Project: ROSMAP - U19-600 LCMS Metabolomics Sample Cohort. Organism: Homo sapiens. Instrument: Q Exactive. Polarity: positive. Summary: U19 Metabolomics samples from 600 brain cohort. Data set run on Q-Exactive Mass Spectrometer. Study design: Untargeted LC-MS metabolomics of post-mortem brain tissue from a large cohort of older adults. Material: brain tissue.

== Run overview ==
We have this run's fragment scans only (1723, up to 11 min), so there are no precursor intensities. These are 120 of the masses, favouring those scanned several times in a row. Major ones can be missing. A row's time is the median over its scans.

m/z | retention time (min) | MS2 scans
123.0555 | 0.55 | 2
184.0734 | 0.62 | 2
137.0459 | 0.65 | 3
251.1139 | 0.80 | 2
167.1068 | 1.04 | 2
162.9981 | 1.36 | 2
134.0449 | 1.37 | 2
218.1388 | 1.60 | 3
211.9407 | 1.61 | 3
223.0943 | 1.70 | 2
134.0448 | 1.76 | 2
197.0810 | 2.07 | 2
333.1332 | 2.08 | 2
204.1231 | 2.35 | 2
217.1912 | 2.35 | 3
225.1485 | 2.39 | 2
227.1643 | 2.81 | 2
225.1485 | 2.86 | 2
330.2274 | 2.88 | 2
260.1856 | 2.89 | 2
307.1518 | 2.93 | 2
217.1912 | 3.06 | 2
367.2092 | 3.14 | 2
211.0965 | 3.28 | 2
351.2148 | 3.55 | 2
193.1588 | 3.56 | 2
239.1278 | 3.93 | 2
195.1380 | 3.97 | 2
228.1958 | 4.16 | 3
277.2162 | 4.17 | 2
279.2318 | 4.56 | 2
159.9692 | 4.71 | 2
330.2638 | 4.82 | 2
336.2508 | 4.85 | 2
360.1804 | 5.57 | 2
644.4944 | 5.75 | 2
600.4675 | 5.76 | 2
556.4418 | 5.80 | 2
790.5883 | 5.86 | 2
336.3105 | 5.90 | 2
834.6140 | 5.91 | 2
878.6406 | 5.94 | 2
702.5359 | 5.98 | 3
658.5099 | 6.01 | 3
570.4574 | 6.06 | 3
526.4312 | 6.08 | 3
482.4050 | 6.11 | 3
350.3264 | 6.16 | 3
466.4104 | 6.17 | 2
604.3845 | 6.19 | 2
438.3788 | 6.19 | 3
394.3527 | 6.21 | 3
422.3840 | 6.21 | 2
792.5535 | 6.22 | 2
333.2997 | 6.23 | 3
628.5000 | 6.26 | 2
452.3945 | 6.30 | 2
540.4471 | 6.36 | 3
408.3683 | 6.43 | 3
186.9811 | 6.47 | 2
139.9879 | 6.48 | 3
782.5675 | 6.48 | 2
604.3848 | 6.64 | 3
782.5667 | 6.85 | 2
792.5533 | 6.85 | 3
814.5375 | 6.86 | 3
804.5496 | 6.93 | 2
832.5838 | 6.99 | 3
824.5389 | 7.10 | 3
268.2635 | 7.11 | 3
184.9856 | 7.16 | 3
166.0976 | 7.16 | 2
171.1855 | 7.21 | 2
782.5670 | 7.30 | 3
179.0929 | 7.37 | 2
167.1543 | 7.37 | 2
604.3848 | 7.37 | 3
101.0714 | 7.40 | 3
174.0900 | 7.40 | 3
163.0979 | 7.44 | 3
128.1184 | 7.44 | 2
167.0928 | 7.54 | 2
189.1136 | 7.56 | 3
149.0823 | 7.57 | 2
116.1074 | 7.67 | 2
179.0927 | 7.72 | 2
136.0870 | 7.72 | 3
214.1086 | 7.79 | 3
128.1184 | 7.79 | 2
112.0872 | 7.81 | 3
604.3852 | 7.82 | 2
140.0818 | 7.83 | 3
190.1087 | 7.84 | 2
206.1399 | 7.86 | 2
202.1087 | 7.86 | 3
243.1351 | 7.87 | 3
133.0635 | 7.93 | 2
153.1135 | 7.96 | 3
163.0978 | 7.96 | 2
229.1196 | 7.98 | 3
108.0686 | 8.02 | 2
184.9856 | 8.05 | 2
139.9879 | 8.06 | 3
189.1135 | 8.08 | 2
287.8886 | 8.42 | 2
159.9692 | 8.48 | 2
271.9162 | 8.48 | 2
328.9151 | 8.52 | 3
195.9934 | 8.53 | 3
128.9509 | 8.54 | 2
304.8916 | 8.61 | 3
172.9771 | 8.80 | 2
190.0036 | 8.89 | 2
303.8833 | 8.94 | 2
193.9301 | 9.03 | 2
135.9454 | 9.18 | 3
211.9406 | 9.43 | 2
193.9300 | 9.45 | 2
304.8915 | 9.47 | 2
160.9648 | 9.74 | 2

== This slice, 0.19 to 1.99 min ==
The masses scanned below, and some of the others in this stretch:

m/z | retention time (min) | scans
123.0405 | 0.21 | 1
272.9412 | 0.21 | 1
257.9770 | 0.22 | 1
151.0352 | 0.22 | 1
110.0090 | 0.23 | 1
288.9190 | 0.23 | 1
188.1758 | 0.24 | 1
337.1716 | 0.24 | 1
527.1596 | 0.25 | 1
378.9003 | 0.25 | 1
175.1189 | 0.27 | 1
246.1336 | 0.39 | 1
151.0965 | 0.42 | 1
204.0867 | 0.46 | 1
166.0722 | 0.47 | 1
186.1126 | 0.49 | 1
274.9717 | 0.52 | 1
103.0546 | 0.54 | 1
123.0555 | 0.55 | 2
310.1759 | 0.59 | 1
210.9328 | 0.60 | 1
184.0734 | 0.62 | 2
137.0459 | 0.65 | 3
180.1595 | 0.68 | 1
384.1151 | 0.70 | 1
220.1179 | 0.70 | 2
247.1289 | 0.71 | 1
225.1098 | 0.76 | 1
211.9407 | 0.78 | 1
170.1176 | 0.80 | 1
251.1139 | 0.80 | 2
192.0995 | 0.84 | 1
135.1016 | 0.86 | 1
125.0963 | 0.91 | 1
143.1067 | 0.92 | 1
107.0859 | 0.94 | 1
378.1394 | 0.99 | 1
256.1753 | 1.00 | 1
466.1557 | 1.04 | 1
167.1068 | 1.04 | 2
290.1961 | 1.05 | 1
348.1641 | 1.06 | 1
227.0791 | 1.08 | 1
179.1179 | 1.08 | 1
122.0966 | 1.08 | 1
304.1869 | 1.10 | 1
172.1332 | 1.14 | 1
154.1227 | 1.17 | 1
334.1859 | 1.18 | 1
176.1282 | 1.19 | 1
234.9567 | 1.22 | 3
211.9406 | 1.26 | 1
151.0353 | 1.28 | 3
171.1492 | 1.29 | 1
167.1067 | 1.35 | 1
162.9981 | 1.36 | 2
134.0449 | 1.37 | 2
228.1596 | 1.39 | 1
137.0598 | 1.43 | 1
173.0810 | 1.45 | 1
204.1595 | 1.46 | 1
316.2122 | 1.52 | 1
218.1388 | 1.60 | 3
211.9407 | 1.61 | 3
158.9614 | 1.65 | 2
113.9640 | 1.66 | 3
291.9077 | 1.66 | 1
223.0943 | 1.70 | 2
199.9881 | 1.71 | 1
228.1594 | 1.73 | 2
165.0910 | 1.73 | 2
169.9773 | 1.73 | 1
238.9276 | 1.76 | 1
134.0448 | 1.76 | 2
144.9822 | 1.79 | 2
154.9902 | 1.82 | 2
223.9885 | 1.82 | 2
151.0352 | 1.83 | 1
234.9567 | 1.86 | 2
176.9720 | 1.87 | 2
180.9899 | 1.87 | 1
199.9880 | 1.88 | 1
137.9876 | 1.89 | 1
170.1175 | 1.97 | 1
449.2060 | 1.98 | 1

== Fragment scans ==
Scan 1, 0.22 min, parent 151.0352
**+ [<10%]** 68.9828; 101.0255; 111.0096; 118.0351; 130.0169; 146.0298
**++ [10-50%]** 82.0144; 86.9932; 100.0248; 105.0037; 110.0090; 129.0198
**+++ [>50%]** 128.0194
Reads as magnesium adduct ion (MgC5H7N2O2+). (p = 0.79)

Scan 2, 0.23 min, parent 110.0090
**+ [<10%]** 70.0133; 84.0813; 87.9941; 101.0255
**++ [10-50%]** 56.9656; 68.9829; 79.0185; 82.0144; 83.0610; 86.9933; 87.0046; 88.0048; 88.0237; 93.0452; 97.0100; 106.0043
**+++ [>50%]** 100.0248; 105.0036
Reads as magnesium adduct ion (MgC3H4NO2+). (p = 0.96)

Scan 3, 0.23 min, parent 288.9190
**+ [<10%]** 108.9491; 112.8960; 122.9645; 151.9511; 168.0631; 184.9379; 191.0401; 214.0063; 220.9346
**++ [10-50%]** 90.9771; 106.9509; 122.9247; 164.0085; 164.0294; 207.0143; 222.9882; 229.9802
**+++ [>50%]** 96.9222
Reads as inorganic or metal-containing ion. (p = 0.80)

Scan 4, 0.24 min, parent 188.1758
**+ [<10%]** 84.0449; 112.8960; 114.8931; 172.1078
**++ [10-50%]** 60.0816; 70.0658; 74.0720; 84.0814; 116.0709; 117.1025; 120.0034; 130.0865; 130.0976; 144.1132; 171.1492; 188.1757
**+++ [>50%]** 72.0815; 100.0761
Tentatively N1-Acetylspermidine, CC(=O)NCCCNCCCCN (C9H21N3O, [M+H]+). (p = 0.66).
Peak assignments: 188.1757 C9H22N3O+ (precursor) | 171.1492 C9H19N2O+ | 144.1132 C6H14N3O+ | 130.0976 C5H12N3O+ | 117.1025 C5H13N2O+ | 100.0761 C5H10NO+ | 84.0814 C5H10N+ | 84.0449 C4H6NO+ | 72.0815 C4H10N+ | 70.0658 C4H8N+ | 60.0816 C3H10N+
Ranked candidates for C9H21N3O [M+H]+: N1-Acetylspermidine, CC(=O)NCCCNCCCCN: 66% | something else: 34%

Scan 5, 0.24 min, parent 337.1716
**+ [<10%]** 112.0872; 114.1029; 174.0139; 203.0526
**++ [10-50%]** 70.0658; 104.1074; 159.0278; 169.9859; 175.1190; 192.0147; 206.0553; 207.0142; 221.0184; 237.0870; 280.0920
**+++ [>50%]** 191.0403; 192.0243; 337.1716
Ion formula C12H25N4O7+; adduct and structure open. A better scan would help confirm this.

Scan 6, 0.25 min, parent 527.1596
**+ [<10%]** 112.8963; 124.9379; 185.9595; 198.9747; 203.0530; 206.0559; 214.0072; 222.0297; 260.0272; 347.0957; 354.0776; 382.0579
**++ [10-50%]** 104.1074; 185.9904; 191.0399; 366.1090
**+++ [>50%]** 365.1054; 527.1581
Best ion formula, uncertain: C18H32NaO16+. (p = 0.53).
Peak assignments: 527.1581 C18H32NaO16+ (precursor) | 365.1054 C12H22NaO11+ | 347.0957 C12H20NaO10+ | 203.0530 C6H12NaO6+

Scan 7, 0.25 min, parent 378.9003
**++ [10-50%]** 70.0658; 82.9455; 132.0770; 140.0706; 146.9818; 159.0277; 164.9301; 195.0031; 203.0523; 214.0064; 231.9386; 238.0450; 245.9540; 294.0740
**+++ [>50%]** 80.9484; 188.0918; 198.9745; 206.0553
By mass alone: 140.0706 C7H10NO2+.

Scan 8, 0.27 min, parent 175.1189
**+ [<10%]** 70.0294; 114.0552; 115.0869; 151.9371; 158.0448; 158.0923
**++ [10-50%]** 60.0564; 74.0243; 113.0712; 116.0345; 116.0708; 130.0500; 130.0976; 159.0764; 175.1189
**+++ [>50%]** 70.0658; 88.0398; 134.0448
[M+H]+ of C6H14N4O2, probably Arginine, NC(N)=NCCCC(N)C(=O)O. (p = 0.76). Likely class: Carboxylic acids and derivatives.
Peak assignments: 175.1189 C6H15N4O2+ (precursor) | 158.0923 C6H12N3O2+ | 130.0976 C5H12N3O+ | 116.0708 C5H10NO2+ | 115.0869 C5H11N2O+ | 113.0712 C5H9N2O+ | 88.0398 C3H6NO2+ | 74.0243 C2H4NO2+ | 70.0658 C4H8N+ | 70.0294 C3H4NO+
Ranked candidates for C6H14N4O2 [M+H]+: Arginine, NC(N)=NCCCC(N)C(=O)O: 76% | something else: 24%

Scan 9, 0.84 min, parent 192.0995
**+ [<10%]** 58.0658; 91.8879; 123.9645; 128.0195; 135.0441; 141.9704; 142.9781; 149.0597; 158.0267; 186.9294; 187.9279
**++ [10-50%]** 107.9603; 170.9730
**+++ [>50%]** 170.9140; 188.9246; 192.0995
Ion formula C9H15NNaO2+; adduct and structure open. Another ion of the same compound would help confirm this. Some main peaks are unassigned, so the spectrum may be mixed.

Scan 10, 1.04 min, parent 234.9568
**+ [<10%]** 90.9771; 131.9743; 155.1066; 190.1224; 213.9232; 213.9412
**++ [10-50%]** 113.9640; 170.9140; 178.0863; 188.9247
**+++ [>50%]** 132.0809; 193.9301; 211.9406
Reads as inorganic or metal-containing ion. (p = 0.80)

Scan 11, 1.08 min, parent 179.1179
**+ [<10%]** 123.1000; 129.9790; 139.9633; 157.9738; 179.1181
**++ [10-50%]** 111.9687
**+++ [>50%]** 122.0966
Ion formula C10H15N2O+; adduct and structure open. (p = 1.00). Likely class: Benzene and substituted derivatives.
Peak assignments: 179.1181 C10H15N2O+ (precursor) | 122.0966 C8H12N+

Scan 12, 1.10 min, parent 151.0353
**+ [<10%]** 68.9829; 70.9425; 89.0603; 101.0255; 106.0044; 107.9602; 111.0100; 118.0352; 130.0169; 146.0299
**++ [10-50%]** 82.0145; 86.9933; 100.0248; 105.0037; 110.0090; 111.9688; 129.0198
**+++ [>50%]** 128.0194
Reads as magnesium adduct ion (MgC5H7N2O2+). (p = 0.79)

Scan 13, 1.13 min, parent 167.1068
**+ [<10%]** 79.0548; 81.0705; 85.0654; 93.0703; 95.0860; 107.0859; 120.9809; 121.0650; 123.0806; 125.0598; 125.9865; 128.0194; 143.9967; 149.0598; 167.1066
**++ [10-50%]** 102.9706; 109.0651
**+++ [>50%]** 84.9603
C10H15O2+; most likely C10H14O2 as [M+H]+. No structure assigned. Some main peaks are unassigned, so the spectrum may be mixed.

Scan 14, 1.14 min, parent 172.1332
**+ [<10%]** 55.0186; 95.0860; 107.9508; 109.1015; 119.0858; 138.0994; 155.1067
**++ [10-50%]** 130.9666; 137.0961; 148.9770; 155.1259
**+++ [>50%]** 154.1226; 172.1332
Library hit: gabapentin; C9H17NO2; [M+H]+; O=C(O)CC1(CN)CCCCC1. Regioisomers cannot be ruled out by MS2.
Peak assignments: 172.1332 C9H18NO2+ (precursor) | 155.1067 C9H15O2+ | 154.1226 C9H16NO+ | 137.0961 C9H13O+ | 119.0858 C9H11+ | 109.1015 C8H13+ | 95.0860 C7H11+ | 55.0186 C3H3O+

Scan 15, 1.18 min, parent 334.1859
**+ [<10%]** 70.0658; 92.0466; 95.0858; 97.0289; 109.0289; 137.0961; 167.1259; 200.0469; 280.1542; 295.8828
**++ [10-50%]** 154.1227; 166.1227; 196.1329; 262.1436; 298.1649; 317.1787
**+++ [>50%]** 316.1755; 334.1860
C15H28NO7+; most likely C15H27NO7 as [M+H]+. No structure assigned. (p = 0.90).
Peak assignments: 334.1860 C15H28NO7+ (precursor) | 316.1755 C15H26NO6+ | 298.1649 C15H24NO5+ | 280.1542 C15H22NO4+ | 262.1436 C15H20NO3+ | 196.1329 C11H18NO2+ | 166.1227 C10H16NO+ | 154.1227 C9H16NO+ | 137.0961 C9H13O+ | 109.0289 C6H5O2+ | 97.0289 C5H5O2+

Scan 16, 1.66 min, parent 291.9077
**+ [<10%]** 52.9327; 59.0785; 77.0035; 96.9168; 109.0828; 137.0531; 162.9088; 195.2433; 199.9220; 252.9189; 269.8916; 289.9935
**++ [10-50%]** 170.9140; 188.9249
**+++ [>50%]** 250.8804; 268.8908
Reads as inorganic or metal-containing ion. (p = 0.80)

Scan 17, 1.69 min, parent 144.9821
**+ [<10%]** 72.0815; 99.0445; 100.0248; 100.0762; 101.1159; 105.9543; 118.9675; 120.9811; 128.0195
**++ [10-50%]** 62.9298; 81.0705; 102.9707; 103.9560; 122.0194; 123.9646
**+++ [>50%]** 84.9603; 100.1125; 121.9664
Reads as inorganic or metal-containing ion. (p = 0.80)

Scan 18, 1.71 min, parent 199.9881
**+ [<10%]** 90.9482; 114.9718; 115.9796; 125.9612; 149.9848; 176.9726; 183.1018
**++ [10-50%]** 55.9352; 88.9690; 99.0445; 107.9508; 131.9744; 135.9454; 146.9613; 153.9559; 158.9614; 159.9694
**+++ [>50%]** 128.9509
Reads as inorganic or metal-containing ion. (p = 0.80)

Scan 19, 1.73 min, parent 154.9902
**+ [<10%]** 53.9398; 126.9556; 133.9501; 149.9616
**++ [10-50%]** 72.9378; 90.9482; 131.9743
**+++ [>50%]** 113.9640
Reads as inorganic or metal-containing ion. (p = 0.80)

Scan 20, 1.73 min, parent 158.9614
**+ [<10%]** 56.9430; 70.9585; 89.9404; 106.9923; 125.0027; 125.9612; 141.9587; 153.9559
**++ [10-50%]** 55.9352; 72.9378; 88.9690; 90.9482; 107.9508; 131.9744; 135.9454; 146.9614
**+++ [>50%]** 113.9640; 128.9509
Reads as salt cluster ion. (p = 0.80)

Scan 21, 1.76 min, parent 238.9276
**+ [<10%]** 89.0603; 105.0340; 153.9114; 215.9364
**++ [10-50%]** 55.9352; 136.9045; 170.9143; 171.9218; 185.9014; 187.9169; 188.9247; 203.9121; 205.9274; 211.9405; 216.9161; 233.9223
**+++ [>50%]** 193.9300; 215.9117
Reads as inorganic or metal-containing ion. (p = 0.80)

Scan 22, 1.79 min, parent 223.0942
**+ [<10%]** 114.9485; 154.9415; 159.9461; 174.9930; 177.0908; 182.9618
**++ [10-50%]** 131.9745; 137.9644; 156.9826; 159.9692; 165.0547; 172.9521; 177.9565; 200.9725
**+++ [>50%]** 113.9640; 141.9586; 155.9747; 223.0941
Ion formula C10H16NaO4+; adduct and structure open. Another ion of the same compound would help confirm this. Some main peaks are unassigned, so the spectrum may be mixed.

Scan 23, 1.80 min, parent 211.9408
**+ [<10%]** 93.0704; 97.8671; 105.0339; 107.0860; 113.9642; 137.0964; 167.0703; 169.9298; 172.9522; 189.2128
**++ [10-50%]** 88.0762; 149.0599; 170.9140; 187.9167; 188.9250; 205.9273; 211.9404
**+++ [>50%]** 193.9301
Reads as inorganic or metal-containing ion. (p = 0.80)

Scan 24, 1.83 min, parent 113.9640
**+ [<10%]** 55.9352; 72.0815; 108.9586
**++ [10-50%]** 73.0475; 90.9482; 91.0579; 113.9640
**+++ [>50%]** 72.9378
Reads as iron adduct ion (FeC2H4NO+). (p = 0.97)

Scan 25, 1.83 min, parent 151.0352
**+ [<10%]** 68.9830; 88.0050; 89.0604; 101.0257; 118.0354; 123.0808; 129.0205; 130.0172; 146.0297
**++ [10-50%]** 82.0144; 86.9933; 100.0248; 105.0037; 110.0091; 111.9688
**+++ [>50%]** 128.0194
Reads as magnesium adduct ion (MgC5H7N2O2+). (p = 0.79)

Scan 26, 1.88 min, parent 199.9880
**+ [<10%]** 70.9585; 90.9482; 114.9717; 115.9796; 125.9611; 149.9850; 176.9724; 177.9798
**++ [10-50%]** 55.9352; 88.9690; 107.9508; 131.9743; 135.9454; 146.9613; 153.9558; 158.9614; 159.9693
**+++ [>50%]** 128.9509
Reads as inorganic or metal-containing ion. (p = 0.80)

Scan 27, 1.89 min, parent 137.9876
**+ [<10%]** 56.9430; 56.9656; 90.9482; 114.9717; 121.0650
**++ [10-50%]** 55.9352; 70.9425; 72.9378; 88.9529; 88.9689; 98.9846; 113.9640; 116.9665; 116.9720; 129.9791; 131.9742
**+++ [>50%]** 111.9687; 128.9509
Reads as inorganic or metal-containing ion. (p = 0.80)

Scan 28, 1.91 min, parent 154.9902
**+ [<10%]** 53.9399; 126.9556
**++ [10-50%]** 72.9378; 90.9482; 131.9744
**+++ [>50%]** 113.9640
Reads as inorganic or metal-containing ion. (p = 0.80)

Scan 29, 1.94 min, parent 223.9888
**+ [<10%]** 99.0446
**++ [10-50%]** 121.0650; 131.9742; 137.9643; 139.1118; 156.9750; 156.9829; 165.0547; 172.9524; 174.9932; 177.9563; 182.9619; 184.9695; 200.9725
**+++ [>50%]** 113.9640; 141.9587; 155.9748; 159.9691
Reads as inorganic or metal-containing ion. (p = 0.80)

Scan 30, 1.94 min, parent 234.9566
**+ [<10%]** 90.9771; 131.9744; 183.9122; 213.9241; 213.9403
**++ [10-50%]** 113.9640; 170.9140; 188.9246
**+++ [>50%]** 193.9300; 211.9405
Reads as inorganic or metal-containing ion. (p = 0.80)

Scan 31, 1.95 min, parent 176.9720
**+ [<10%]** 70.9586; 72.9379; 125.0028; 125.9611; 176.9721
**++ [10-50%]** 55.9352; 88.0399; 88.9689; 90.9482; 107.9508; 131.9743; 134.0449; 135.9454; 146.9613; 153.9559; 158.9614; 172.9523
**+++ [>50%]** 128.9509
Reads as inorganic or metal-containing ion. (p = 0.80)

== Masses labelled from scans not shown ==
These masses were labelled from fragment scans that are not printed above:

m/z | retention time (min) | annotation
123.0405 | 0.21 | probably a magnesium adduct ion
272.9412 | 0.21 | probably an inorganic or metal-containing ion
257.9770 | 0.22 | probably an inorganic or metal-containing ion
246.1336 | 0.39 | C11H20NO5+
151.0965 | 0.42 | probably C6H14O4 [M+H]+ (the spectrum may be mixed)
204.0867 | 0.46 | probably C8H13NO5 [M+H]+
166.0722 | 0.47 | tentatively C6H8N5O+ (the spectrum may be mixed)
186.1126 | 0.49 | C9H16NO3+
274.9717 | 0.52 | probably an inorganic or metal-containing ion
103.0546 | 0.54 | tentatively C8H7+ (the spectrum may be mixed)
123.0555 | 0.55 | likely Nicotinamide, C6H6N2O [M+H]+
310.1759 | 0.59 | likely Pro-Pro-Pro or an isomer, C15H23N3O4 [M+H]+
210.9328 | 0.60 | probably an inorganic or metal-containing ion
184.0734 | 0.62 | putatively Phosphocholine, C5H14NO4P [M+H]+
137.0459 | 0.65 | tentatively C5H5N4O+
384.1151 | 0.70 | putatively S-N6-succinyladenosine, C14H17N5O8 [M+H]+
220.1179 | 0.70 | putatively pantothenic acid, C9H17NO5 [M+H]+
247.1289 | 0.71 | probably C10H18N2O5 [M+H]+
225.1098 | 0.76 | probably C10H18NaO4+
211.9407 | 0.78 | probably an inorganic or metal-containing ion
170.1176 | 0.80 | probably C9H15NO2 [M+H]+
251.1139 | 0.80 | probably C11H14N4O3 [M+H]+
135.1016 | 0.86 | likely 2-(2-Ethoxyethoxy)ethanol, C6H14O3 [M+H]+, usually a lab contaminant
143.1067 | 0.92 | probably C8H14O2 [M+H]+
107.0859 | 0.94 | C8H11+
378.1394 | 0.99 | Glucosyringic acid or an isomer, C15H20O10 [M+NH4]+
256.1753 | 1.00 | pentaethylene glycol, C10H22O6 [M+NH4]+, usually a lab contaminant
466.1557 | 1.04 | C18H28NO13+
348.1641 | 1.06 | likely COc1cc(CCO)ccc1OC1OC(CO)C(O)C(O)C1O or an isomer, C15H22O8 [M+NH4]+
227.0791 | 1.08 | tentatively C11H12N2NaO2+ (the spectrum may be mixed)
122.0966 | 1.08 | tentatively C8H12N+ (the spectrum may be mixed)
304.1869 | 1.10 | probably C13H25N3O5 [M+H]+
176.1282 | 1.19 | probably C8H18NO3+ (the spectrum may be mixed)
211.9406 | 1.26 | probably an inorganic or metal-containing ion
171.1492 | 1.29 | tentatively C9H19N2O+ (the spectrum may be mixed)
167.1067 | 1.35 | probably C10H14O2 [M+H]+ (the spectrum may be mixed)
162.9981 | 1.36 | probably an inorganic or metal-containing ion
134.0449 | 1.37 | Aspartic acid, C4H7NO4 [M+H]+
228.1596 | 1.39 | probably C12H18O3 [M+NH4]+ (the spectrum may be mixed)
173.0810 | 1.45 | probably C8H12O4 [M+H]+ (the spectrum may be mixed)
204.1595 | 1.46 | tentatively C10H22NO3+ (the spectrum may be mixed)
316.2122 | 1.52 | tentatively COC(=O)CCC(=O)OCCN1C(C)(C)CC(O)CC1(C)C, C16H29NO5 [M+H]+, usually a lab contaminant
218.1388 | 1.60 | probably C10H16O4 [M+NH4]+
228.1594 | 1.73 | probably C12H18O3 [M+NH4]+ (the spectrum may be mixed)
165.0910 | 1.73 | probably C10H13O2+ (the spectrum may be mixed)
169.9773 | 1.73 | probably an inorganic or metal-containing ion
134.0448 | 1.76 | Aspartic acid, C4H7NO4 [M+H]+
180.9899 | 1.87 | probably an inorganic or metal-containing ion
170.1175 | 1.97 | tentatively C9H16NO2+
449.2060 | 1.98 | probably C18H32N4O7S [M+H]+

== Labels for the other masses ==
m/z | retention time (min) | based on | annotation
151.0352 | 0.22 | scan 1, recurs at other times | probably a magnesium adduct ion (perhaps background, or a peak's tail)
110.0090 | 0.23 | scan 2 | probably a magnesium adduct ion
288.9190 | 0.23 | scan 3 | probably an inorganic or metal-containing ion
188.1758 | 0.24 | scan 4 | tentatively N1-Acetylspermidine, C9H21N3O [M+H]+
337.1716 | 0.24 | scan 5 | probably C12H25N4O7+
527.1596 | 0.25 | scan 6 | tentatively C18H32NaO16+
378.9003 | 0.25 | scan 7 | no label
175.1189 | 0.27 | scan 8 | likely Arginine, C6H14N4O2 [M+H]+
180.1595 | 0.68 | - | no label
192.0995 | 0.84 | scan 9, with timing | probably [M+Na]+ of the molecule that gives 170.1176 (C9H15NO2)
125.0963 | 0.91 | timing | probably [M+H-H2O]+ of the molecule that gives 143.1067 (C8H14O2)
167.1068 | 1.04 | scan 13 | probably C10H14O2 [M+H]+ (the spectrum may be mixed)
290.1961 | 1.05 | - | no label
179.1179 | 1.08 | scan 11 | C10H15N2O+
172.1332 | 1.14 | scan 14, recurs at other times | putatively gabapentin, C9H17NO2 [M+H]+ (perhaps background, or a peak's tail)
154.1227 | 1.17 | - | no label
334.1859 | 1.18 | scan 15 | probably C15H27NO7 [M+H]+
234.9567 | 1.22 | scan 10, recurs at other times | probably an inorganic or metal-containing ion (perhaps background, or a peak's tail)
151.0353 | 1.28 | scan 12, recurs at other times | probably a magnesium adduct ion (perhaps background, or a peak's tail)
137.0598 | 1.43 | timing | probably [M+H-2H2O]+ of the molecule that gives 173.0810 (C8H12O4)
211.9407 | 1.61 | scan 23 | probably an inorganic or metal-containing ion
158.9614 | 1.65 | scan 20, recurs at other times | probably a salt cluster ion (perhaps background, or a peak's tail)
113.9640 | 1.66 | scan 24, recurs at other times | probably an iron adduct ion (perhaps background, or a peak's tail)
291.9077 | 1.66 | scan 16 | probably an inorganic or metal-containing ion
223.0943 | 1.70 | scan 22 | probably C10H16NaO4+ (the spectrum may be mixed)
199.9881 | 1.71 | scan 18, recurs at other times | probably an inorganic or metal-containing ion (perhaps background, or a peak's tail)
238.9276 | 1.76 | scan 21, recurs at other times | probably an inorganic or metal-containing ion (perhaps background, or a peak's tail)
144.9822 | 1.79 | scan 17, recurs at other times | probably an inorganic or metal-containing ion (perhaps background, or a peak's tail)
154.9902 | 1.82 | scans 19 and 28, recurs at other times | probably an inorganic or metal-containing ion (perhaps background, or a peak's tail)
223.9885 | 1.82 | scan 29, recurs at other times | probably an inorganic or metal-containing ion (perhaps background, or a peak's tail)
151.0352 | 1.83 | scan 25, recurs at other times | probably a magnesium adduct ion (perhaps background, or a peak's tail)
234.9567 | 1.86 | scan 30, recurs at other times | probably an inorganic or metal-containing ion (perhaps background, or a peak's tail)
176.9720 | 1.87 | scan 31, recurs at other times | probably an inorganic or metal-containing ion (perhaps background, or a peak's tail)
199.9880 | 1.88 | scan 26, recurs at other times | probably an inorganic or metal-containing ion (perhaps background, or a peak's tail)
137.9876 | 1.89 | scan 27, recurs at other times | probably an inorganic or metal-containing ion (perhaps background, or a peak's tail)

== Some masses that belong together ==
- At 0.80 min, 2 masses probably come from one molecule, C9H15NO2: 170.1176 [M+H]+ and 192.0995 [M+Na]+.
- At 0.92 min, 2 masses probably come from one molecule, C8H14O2: 143.1067 [M+H]+ and 125.0963 [M+H-H2O]+.
- At 1.45 min, 2 masses probably come from one molecule, C8H12O4: 173.0810 [M+H]+ and 137.0598 [M+H-2H2O]+.